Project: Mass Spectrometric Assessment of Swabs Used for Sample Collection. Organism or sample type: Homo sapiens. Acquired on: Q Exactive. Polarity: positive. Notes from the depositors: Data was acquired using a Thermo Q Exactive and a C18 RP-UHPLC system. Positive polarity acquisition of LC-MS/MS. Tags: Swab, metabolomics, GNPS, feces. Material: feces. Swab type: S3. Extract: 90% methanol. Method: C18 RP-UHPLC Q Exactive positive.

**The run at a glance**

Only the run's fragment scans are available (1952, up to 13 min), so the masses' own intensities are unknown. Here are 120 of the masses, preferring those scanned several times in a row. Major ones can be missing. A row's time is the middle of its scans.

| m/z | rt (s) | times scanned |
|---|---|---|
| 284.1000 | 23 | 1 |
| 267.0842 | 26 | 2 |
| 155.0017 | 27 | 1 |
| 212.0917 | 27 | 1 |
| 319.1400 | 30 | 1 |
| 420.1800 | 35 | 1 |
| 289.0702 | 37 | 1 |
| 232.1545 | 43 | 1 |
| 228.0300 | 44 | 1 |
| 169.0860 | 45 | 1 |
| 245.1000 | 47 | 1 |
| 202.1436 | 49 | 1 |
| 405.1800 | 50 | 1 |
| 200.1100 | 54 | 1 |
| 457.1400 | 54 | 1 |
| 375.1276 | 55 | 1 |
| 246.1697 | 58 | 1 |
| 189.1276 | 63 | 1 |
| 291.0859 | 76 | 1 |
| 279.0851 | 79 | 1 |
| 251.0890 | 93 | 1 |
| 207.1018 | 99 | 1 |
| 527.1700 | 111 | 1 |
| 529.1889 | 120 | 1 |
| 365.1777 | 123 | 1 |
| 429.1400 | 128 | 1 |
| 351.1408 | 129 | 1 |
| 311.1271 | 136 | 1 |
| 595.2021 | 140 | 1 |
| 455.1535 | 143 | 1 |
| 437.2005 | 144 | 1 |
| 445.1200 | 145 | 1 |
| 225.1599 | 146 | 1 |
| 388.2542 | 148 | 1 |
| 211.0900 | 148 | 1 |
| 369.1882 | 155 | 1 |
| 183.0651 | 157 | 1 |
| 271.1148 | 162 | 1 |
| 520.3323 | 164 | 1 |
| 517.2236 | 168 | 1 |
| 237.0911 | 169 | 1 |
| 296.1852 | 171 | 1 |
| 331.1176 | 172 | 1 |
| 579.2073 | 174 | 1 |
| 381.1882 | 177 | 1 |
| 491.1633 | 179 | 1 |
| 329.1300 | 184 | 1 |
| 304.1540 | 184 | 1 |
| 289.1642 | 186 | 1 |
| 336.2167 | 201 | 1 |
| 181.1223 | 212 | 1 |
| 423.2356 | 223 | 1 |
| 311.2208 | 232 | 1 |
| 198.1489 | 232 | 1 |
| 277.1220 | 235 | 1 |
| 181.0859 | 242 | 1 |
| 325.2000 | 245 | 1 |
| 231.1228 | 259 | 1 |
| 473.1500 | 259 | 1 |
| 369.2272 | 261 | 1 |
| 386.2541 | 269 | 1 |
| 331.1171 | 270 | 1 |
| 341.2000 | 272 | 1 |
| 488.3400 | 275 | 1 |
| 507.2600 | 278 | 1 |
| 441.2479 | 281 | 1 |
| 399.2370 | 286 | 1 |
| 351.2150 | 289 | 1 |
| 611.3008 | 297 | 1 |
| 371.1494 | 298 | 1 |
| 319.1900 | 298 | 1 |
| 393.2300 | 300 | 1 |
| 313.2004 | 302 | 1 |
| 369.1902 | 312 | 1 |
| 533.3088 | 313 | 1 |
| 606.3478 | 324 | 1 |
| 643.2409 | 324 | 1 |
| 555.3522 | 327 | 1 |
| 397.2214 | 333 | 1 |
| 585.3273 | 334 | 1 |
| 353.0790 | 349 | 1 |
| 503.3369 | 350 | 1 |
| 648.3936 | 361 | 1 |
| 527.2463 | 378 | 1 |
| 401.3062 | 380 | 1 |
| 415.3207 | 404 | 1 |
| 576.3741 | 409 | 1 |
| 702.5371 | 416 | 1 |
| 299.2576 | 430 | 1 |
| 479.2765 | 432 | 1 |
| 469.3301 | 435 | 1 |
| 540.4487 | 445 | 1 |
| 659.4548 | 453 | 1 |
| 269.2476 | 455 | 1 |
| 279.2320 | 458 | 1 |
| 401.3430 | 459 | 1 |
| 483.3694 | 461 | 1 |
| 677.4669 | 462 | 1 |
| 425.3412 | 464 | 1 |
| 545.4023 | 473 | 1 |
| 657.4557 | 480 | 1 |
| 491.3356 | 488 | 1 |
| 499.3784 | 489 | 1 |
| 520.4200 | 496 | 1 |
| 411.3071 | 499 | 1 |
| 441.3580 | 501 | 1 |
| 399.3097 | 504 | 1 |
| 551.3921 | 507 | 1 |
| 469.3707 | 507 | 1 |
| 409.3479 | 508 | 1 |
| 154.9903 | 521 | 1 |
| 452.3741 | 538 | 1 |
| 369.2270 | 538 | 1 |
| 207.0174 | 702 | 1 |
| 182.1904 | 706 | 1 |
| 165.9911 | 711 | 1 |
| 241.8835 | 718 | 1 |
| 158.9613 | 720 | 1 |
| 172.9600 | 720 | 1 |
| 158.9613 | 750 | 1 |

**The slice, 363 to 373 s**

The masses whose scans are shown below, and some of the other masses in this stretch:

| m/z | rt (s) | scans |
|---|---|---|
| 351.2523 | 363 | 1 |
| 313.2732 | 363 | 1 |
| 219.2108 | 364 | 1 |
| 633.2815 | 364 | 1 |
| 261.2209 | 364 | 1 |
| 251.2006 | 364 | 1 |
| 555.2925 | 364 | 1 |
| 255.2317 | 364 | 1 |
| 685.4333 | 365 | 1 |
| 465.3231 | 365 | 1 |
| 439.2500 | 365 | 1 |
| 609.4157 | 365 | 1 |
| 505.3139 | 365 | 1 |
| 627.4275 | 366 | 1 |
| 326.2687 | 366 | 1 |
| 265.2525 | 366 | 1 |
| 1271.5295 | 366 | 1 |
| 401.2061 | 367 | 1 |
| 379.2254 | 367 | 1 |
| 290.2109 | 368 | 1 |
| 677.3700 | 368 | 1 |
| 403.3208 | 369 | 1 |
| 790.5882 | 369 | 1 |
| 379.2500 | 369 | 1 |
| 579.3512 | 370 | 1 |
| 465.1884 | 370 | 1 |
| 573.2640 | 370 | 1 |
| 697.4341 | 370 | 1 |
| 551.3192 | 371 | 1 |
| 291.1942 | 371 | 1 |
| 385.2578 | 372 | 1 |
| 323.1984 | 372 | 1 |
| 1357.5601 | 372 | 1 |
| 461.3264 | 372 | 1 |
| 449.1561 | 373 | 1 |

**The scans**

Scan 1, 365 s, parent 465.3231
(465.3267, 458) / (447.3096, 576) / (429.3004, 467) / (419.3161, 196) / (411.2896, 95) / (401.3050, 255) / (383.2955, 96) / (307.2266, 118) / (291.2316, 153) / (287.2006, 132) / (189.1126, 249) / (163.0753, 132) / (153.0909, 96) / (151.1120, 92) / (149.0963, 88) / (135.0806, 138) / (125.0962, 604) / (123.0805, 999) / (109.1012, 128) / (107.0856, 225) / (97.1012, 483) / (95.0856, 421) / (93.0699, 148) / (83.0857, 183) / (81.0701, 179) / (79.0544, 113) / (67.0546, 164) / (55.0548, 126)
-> The ion is C27H45O6+. Estimated probability 0.97.
Peak assignments: 465.3267 precursor; 447.3096 C27H43O5+ loss of H2O; 429.3004 C27H41O4+ loss of 2 H2O; 419.3161 C26H43O4+ loss of CH2O2; 411.2896 C27H39O3+ loss of 3 H2O; 401.3050 C26H41O3+ loss of CH2O2 + H2O; 383.2955 C26H39O2+; 307.2266 C19H31O3+; 291.2316 C19H31O2+; 287.2006 C19H27O2+; 189.1126 C9H17O4+; 163.0753 C10H11O2+; 153.0909 C9H13O2+; 151.1120 C10H15O+; 149.0963 C10H13O+; 135.0806 C9H11O+; 123.0805 C8H11O+; 109.1012 C8H13+; 107.0856 C8H11+; 97.1012 C7H13+; 95.0856 C7H11+; 93.0699 C7H9+; 83.0857 C6H11+; 81.0701 C6H9+; 79.0544 C6H7+; 67.0546 C5H7+; 55.0548 C4H7+

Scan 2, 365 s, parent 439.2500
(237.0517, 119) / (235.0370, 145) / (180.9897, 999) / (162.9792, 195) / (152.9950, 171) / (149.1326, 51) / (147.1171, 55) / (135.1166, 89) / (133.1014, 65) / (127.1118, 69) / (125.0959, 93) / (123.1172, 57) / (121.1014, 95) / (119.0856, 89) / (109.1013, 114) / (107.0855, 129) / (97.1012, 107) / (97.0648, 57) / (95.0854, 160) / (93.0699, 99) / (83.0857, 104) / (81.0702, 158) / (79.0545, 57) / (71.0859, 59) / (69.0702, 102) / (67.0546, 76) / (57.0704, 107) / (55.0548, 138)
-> Fragments with one fitting formula: 149.1326 C11H17+, 147.1171 C11H15+, 135.1166 C10H15+, 127.1118 C8H15O+, 123.1172 C9H15+, 119.0856 C9H11+, 109.1013 C8H13+, 107.0855 C8H11+, 97.1012 C7H13+, 97.0648 C6H9O+, 95.0854 C7H11+, 93.0699 C7H9+, 83.0857 C6H11+, 81.0702 C6H9+, 79.0545 C6H7+, 71.0859 C5H11+, 69.0702 C5H9+, 67.0546 C5H7+, 57.0704 C4H9+, 55.0548 C4H7+.

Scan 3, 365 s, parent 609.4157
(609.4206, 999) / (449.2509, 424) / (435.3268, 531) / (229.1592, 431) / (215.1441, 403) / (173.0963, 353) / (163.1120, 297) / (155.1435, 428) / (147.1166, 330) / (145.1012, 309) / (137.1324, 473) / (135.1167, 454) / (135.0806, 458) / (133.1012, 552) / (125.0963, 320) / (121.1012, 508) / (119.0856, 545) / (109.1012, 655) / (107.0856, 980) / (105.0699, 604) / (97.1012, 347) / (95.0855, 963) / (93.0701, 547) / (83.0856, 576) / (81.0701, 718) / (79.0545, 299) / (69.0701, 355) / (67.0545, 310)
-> Ranked ion formulas (unconfirmed): C38H57O6+ 0.89. If C38H57O6+: peaks explained: 435.3268 C30H43O2+, 229.1592 C16H21O+, 215.1441 C15H19O+, 173.0963 C12H13O+, 163.1120 C11H15O+, 155.1435 C10H19O+, 147.1166 C11H15+, 145.1012 C11H13+, 137.1324 C10H17+, 135.1167 C10H15+, 135.0806 C9H11O+, 119.0856 C9H11+, 109.1012 C8H13+, 107.0856 C8H11+, 105.0699 C8H9+, 97.1012 C7H13+, 95.0855 C7H11+, 93.0701 C7H9+, 83.0856 C6H11+, 81.0701 C6H9+, 79.0545 C6H7+, 69.0701 C5H9+, 67.0545 C5H7+. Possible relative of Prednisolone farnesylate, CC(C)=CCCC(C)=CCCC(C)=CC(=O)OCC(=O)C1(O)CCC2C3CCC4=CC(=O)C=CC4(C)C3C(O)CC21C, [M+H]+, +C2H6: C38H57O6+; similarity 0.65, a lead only.

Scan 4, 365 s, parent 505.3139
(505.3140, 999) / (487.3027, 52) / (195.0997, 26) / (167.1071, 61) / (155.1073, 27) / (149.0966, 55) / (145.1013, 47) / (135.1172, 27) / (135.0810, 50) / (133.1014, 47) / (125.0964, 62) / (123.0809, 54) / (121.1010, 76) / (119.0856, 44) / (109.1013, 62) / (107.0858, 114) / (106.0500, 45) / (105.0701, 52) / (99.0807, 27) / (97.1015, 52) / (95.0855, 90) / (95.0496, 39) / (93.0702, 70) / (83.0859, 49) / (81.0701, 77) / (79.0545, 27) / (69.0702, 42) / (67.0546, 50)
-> Ion C24H50KO8+, likely [M+K]+ of C24H50O8; structure open. This ion alone may not settle the call. Estimated probability 0.72.
Peak assignments: 505.3140 precursor; 487.3027 C24H48KO7+ loss of H2O; 167.1071 C10H15O2+; 155.1073 C9H15O2+; 149.0966 C10H13O+; 145.1013 C11H13+; 135.1172 C10H15+; 135.0810 C9H11O+; 123.0809 C8H11O+; 119.0856 C9H11+; 109.1013 C8H13+; 107.0858 C8H11+; 105.0701 C8H9+; 99.0807 C6H11O+; 97.1015 C7H13+; 95.0855 C7H11+; 95.0496 C6H7O+; 93.0702 C7H9+; 83.0859 C6H11+; 81.0701 C6H9+; 79.0545 C6H7+; 69.0702 C5H9+; 67.0546 C5H7+

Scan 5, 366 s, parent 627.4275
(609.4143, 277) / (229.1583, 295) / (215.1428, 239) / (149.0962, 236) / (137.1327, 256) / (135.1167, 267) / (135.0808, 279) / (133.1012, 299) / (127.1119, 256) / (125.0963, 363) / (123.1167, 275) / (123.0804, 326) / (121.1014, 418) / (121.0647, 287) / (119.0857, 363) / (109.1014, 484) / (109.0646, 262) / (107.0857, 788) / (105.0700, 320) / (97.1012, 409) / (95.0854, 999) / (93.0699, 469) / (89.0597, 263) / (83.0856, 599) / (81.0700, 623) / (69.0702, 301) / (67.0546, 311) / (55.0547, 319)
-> Ranked ion formulas (unconfirmed): C38H59O7+ 0.56; C35H63O7S+ 0.11. The first would be C38H58O7 as [M+H]+. If C38H59O7+: assigned product ions: 609.4143 C38H57O6+, 229.1583 C16H21O+, 215.1428 C15H19O+, 149.0962 C10H13O+, 137.1327 C10H17+, 135.1167 C10H15+, 135.0808 C9H11O+, 127.1119 C8H15O+, 123.1167 C9H15+, 123.0804 C8H11O+, 121.0647 C8H9O+, 119.0857 C9H11+, 109.1014 C8H13+, 109.0646 C7H9O+, 107.0857 C8H11+, 105.0700 C8H9+, 97.1012 C7H13+, 95.0854 C7H11+, 93.0699 C7H9+, 83.0856 C6H11+, 81.0700 C6H9+, 69.0702 C5H9+, 67.0546 C5H7+, 55.0547 C4H7+. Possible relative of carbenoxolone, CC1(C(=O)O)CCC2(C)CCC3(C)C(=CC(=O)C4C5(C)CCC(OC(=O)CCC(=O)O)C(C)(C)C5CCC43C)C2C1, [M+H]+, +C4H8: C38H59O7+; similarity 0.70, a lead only.

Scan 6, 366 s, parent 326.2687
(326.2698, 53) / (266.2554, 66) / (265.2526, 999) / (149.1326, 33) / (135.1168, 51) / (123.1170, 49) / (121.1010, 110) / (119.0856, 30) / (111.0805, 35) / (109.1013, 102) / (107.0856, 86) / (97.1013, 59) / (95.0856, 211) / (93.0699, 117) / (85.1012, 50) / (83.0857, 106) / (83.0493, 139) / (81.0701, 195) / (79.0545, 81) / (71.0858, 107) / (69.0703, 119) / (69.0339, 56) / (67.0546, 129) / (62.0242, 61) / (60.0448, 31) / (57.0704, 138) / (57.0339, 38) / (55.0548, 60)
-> The ion is C19H36NO3+. Estimated probability 1.00.
Peak assignments: 326.2698 precursor; 265.2526 C18H33O+ loss of CH3NO2; 135.1168 C10H15+; 123.1170 C9H15+; 109.1013 C8H13+; 107.0856 C8H11+; 97.1013 C7H13+; 95.0856 C7H11+; 93.0699 C7H9+; 85.1012 C6H13+; 83.0857 C6H11+; 83.0493 C5H7O+; 81.0701 C6H9+; 79.0545 C6H7+; 71.0858 C5H11+; 69.0703 C5H9+; 69.0339 C4H5O+; 67.0546 C5H7+; 62.0242 CH4NO2+; 57.0704 C4H9+; 55.0548 C4H7+

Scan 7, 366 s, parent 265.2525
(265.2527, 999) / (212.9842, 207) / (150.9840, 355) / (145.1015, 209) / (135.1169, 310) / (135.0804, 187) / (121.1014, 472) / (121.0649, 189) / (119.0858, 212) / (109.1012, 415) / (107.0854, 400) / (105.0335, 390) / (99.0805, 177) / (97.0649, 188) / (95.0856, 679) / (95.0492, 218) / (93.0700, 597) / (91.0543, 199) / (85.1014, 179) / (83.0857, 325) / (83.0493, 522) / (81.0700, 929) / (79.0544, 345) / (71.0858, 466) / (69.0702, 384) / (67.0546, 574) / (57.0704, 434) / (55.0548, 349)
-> The ion is C18H33O+. Estimated probability 1.00.
Peak assignments: 265.2527 precursor; 135.1169 C10H15+; 119.0858 C9H11+; 109.1012 C8H13+; 107.0854 C8H11+; 99.0805 C6H11O+; 97.0649 C6H9O+; 95.0856 C7H11+; 95.0492 C6H7O+; 93.0700 C7H9+; 91.0543 C7H7+; 85.1014 C6H13+; 83.0857 C6H11+; 83.0493 C5H7O+; 81.0700 C6H9+; 79.0544 C6H7+; 71.0858 C5H11+; 69.0702 C5H9+; 67.0546 C5H7+; 57.0704 C4H9+; 55.0548 C4H7+

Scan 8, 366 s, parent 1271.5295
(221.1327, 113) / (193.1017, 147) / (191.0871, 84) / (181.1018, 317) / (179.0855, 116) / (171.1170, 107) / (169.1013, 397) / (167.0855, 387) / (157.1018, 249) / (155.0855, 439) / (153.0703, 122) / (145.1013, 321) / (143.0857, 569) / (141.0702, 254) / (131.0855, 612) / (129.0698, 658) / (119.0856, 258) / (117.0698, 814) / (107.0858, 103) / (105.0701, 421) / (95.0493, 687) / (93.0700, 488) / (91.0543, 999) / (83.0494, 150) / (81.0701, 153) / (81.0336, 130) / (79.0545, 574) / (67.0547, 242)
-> Fragments with one fitting formula: 171.1170 C13H15+, 169.1013 C13H13+, 157.1018 C12H13+, 155.0855 C12H11+, 145.1013 C11H13+, 143.0857 C11H11+, 141.0702 C11H9+, 131.0855 C10H11+, 129.0698 C10H9+, 119.0856 C9H11+, 117.0698 C9H9+, 107.0858 C8H11+, 105.0701 C8H9+, 95.0493 C6H7O+, 93.0700 C7H9+, 91.0543 C7H7+, 83.0494 C5H7O+, 81.0701 C6H9+, 81.0336 C5H5O+, 79.0545 C6H7+, 67.0547 C5H7+. Often a marker: 91.0543 (benzyl or tropylium); isomers are possible.

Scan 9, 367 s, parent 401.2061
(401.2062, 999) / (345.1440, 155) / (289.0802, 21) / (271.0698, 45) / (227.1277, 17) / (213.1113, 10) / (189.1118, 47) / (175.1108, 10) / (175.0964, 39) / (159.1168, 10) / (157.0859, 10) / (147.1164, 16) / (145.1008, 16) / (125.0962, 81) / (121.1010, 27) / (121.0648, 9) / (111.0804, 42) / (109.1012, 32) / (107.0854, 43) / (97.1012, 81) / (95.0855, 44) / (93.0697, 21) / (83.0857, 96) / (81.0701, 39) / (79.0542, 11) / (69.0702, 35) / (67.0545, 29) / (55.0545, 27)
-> Precursor loses C4H8 to 345.1440. Fragments with one fitting formula: 159.1168 C12H15+, 157.0859 C8H13O3+, 147.1164 C11H15+, 145.1008 C11H13+, 121.0648 C8H9O+, 111.0804 C7H11O+, 109.1012 C8H13+, 107.0854 C8H11+, 97.1012 C7H13+, 95.0855 C7H11+, 93.0697 C7H9+, 83.0857 C6H11+, 81.0701 C6H9+, 79.0542 C6H7+, 69.0702 C5H9+, 67.0545 C5H7+, 55.0545 C4H7+. Ranked ion formulas (unconfirmed): C22H29N2O5+ 0.26; C18H35NaO6P+ 0.10.

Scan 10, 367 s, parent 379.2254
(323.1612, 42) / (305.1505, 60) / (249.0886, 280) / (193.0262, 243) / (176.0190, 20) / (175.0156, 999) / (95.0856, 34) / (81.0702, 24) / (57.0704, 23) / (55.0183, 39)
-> Ranked ion formulas (unconfirmed): C18H36O6P+ 0.09.

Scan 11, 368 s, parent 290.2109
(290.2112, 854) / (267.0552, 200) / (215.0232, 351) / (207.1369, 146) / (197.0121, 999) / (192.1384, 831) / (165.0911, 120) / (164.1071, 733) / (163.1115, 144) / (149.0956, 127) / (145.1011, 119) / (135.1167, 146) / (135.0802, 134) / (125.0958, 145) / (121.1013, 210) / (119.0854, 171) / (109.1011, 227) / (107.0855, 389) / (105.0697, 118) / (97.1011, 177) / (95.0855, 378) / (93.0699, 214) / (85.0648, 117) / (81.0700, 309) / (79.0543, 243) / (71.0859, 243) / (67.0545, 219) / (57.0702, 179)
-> The ion is C18H28NO2+. Estimated probability 0.93.
Peak assignments: 290.2112 precursor; 192.1384 C12H18NO+ loss of C6H10O; 165.0911 C10H13O2+; 164.1071 C10H14NO+; 163.1115 C11H15O+; 149.0956 C10H13O+; 145.1011 C11H13+; 135.1167 C10H15+; 135.0802 C9H11O+; 119.0854 C9H11+; 109.1011 C8H13+; 107.0855 C8H11+; 105.0697 C8H9+; 97.1011 C7H13+; 95.0855 C7H11+; 93.0699 C7H9+; 85.0648 C5H9O+; 81.0700 C6H9+; 79.0543 C6H7+; 71.0859 C5H11+; 67.0545 C5H7+; 57.0702 C4H9+

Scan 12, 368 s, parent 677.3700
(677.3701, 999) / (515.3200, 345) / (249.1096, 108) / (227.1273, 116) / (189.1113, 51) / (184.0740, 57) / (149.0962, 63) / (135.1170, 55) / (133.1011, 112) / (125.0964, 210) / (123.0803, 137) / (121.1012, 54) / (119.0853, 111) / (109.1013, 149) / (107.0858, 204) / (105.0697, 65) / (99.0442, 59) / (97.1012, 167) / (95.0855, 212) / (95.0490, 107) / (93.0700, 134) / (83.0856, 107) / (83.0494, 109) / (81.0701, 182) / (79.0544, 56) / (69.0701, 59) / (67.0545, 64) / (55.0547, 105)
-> Precursor loses C6H10O5 to 515.3200. Fragments with one fitting formula: 149.0962 C10H13O+, 135.1170 C10H15+, 123.0803 C8H11O+, 119.0853 C9H11+, 109.1013 C8H13+, 107.0858 C8H11+, 105.0697 C8H9+, 99.0442 C5H7O2+, 97.1012 C7H13+, 95.0855 C7H11+, 95.0490 C6H7O+, 93.0700 C7H9+, 83.0856 C6H11+, 83.0494 C5H7O+, 81.0701 C6H9+, 79.0544 C6H7+, 69.0701 C5H9+, 67.0545 C5H7+, 55.0547 C4H7+. Ranked ion formulas (unconfirmed): C40H53O9+ 0.21; C28H57N2O16+ 0.13.

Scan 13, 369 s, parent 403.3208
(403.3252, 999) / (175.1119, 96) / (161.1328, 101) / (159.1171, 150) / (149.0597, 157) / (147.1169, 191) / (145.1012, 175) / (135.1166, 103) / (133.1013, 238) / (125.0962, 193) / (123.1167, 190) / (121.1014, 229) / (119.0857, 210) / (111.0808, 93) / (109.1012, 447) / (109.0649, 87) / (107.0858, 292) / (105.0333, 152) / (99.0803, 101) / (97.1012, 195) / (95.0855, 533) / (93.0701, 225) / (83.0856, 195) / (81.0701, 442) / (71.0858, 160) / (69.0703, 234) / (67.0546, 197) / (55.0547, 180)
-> Fragments with one fitting formula: 161.1328 C12H17+, 159.1171 C12H15+, 147.1169 C11H15+, 145.1012 C11H13+, 135.1166 C10H15+, 123.1167 C9H15+, 119.0857 C9H11+, 111.0808 C7H11O+, 109.1012 C8H13+, 109.0649 C7H9O+, 107.0858 C8H11+, 99.0803 C6H11O+, 97.1012 C7H13+, 95.0855 C7H11+, 93.0701 C7H9+, 83.0856 C6H11+, 81.0701 C6H9+, 71.0858 C5H11+, 69.0703 C5H9+, 67.0546 C5H7+, 55.0547 C4H7+.

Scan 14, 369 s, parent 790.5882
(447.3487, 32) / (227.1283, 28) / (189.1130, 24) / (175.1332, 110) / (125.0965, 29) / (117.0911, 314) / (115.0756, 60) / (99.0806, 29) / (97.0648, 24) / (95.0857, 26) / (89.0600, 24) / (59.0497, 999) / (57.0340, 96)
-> Likely CC(O)COC(C)COC(C)COC(C)COC(C)COC(C)COC(C)COC(C)COC(C)COC(C)COC(C)COC(C)COC(C)CO (C39H80O14, [M+NH4]+). Estimated probability 0.77. Likely class: Organooxygen compounds.
Peak assignments: 175.1332 C9H19O3+; 117.0911 C6H13O2+; 115.0756 C6H11O2+; 59.0497 C3H7O+; 57.0340 C3H5O+
Possible structures for C39H80O14 [M+NH4]+ (probability): CC(O)COC(C)COC(C)COC(C)COC(C)COC(C)COC(C)COC(C)COC(C)COC(C)COC(C)COC(C)COC(C)CO 0.77; none of these 0.23

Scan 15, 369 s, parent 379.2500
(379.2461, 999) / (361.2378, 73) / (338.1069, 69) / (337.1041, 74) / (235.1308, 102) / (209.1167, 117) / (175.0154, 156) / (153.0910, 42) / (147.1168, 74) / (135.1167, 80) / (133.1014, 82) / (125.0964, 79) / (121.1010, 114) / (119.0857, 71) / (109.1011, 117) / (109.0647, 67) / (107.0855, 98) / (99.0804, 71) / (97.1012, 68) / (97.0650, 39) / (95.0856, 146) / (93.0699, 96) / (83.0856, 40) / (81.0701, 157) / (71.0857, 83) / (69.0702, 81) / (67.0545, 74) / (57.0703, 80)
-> Fragments with one fitting formula: 147.1168 C11H15+, 135.1167 C10H15+, 119.0857 C9H11+, 109.1011 C8H13+, 109.0647 C7H9O+, 107.0855 C8H11+, 99.0804 C6H11O+, 97.1012 C7H13+, 97.0650 C6H9O+, 95.0856 C7H11+, 93.0699 C7H9+, 83.0856 C6H11+, 81.0701 C6H9+, 71.0857 C5H11+, 69.0702 C5H9+, 67.0545 C5H7+, 57.0703 C4H9+.

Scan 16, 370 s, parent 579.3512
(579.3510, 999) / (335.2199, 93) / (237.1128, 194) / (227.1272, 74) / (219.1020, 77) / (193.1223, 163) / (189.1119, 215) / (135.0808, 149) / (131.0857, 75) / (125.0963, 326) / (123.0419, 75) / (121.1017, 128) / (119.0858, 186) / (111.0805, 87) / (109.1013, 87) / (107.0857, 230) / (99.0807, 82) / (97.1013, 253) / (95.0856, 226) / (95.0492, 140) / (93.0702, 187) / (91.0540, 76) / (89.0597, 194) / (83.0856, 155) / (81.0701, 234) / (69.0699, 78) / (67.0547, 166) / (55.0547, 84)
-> Fragments with one fitting formula: 135.0808 C9H11O+, 131.0857 C10H11+, 119.0858 C9H11+, 111.0805 C7H11O+, 109.1013 C8H13+, 107.0857 C8H11+, 99.0807 C6H11O+, 97.1013 C7H13+, 95.0856 C7H11+, 95.0492 C6H7O+, 93.0702 C7H9+, 91.0540 C7H7+, 89.0597 C4H9O2+, 83.0856 C6H11+, 81.0701 C6H9+, 69.0699 C5H9+, 67.0547 C5H7+, 55.0547 C4H7+. Often a marker: 91.0540 (benzyl or tropylium), 89.0597 (polyethylene glycol unit); isomers are possible. Ranked ion formulas (unconfirmed): C32H51O9+ 0.44. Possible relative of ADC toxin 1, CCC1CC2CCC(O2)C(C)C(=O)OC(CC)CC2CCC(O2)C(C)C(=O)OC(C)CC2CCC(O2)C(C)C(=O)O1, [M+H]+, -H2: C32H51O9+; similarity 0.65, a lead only.

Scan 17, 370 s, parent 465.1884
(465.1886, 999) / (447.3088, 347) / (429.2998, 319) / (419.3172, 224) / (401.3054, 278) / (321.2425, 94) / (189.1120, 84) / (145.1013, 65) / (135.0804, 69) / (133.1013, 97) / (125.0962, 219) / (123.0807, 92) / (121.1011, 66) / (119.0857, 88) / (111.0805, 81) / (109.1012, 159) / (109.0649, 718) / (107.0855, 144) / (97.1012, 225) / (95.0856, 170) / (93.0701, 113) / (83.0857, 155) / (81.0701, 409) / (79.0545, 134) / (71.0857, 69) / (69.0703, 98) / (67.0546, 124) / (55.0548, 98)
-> Fragments with one fitting formula: 145.1013 C11H13+, 135.0804 C9H11O+, 123.0807 C8H11O+, 119.0857 C9H11+, 111.0805 C7H11O+, 109.1012 C8H13+, 109.0649 C7H9O+, 107.0855 C8H11+, 97.1012 C7H13+, 95.0856 C7H11+, 93.0701 C7H9+, 83.0857 C6H11+, 81.0701 C6H9+, 79.0545 C6H7+, 71.0857 C5H11+, 69.0703 C5H9+, 67.0546 C5H7+, 55.0548 C4H7+.

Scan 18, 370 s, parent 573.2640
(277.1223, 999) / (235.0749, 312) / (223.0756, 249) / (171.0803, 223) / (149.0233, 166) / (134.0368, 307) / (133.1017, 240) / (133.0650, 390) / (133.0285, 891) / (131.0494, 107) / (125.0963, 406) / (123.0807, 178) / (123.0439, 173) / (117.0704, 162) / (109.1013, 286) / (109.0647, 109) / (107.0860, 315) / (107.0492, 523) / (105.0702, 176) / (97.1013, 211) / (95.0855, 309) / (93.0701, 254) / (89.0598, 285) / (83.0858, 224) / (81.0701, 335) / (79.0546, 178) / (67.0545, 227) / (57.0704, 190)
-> Fragments with one fitting formula: 123.0807 C8H11O+, 117.0704 C9H9+, 109.1013 C8H13+, 109.0647 C7H9O+, 107.0860 C8H11+, 107.0492 C7H7O+, 105.0702 C8H9+, 97.1013 C7H13+, 95.0855 C7H11+, 93.0701 C7H9+, 89.0598 C4H9O2+, 83.0858 C6H11+, 81.0701 C6H9+, 79.0546 C6H7+, 67.0545 C5H7+, 57.0704 C4H9+. Often a marker: 89.0598 (polyethylene glycol unit); isomers are possible. Ranked ion formulas (unconfirmed): C38H37O5+ 0.46.

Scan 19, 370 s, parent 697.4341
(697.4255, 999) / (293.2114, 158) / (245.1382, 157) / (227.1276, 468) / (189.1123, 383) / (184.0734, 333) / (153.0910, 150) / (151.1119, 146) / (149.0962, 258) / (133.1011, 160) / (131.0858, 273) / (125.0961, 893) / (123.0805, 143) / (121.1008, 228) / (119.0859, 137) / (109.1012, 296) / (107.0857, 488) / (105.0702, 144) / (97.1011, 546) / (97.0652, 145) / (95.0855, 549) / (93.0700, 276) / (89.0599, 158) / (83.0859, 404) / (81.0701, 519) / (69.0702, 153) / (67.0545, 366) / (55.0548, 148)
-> Fragments with one fitting formula: 151.1119 C10H15O+, 149.0962 C10H13O+, 131.0858 C10H11+, 123.0805 C8H11O+, 119.0859 C9H11+, 109.1012 C8H13+, 107.0857 C8H11+, 105.0702 C8H9+, 97.1011 C7H13+, 97.0652 C6H9O+, 95.0855 C7H11+, 93.0700 C7H9+, 89.0599 C4H9O2+, 83.0859 C6H11+, 81.0701 C6H9+, 69.0702 C5H9+, 67.0545 C5H7+, 55.0548 C4H7+. Often a marker: 89.0599 (polyethylene glycol unit); isomers are possible. Ranked ion formulas (unconfirmed): C34H65O14+ 0.15. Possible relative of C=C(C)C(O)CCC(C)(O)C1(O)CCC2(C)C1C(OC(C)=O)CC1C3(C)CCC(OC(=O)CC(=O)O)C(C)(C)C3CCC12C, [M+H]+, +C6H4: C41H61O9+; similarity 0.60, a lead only.

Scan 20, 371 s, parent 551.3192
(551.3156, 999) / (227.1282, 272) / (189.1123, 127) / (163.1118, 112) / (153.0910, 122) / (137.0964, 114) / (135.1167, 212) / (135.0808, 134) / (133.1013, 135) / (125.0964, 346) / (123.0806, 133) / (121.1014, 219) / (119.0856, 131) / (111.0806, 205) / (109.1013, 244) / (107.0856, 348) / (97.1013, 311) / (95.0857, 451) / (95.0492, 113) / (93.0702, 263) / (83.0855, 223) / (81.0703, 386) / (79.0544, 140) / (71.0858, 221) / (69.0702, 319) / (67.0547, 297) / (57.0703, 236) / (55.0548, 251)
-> Fragments with one fitting formula: 163.1118 C11H15O+, 137.0964 C9H13O+, 135.1167 C10H15+, 135.0808 C9H11O+, 123.0806 C8H11O+, 119.0856 C9H11+, 111.0806 C7H11O+, 109.1013 C8H13+, 107.0856 C8H11+, 97.1013 C7H13+, 95.0857 C7H11+, 95.0492 C6H7O+, 93.0702 C7H9+, 83.0855 C6H11+, 81.0703 C6H9+, 79.0544 C6H7+, 71.0858 C5H11+, 69.0702 C5H9+, 67.0547 C5H7+, 57.0703 C4H9+, 55.0548 C4H7+. Ranked ion formulas (unconfirmed): C30H47O9+ 0.25.

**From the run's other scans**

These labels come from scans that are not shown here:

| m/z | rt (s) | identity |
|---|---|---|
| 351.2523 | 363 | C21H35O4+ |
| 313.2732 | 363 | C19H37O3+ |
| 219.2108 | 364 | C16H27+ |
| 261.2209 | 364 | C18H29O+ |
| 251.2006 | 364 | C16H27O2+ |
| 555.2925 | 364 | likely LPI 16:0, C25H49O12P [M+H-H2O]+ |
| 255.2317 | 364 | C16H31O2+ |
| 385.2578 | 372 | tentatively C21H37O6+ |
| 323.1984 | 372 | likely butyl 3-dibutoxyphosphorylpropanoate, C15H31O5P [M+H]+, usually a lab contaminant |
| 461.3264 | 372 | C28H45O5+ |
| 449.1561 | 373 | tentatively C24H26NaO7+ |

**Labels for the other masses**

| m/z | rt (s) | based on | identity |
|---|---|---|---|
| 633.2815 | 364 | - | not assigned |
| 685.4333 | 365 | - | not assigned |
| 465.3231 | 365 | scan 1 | C27H45O6+ |
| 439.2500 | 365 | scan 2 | not assigned |
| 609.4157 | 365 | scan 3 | not assigned |
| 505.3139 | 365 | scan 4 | probably C24H50O8 [M+K]+ |
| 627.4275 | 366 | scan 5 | not assigned |
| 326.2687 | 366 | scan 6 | C19H36NO3+ |
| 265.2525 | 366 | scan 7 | C18H33O+ |
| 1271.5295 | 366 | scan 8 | not assigned |
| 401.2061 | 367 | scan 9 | not assigned |
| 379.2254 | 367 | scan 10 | not assigned |
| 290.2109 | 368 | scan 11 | C18H28NO2+ |
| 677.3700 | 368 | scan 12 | not assigned |
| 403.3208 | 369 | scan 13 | not assigned |
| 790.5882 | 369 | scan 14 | likely CC(O)COC(C)COC(C)COC(C)COC(C)COC(C)COC(C)COC(C)COC(C)COC(C)COC(C)COC(C)COC(C)CO, C39H80O14 [M+NH4]+, usually a lab contaminant |
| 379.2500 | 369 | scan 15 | not assigned |
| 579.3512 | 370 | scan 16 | not assigned |
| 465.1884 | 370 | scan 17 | not assigned |
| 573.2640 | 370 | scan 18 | not assigned |
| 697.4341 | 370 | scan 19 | not assigned |
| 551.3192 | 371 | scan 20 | not assigned |
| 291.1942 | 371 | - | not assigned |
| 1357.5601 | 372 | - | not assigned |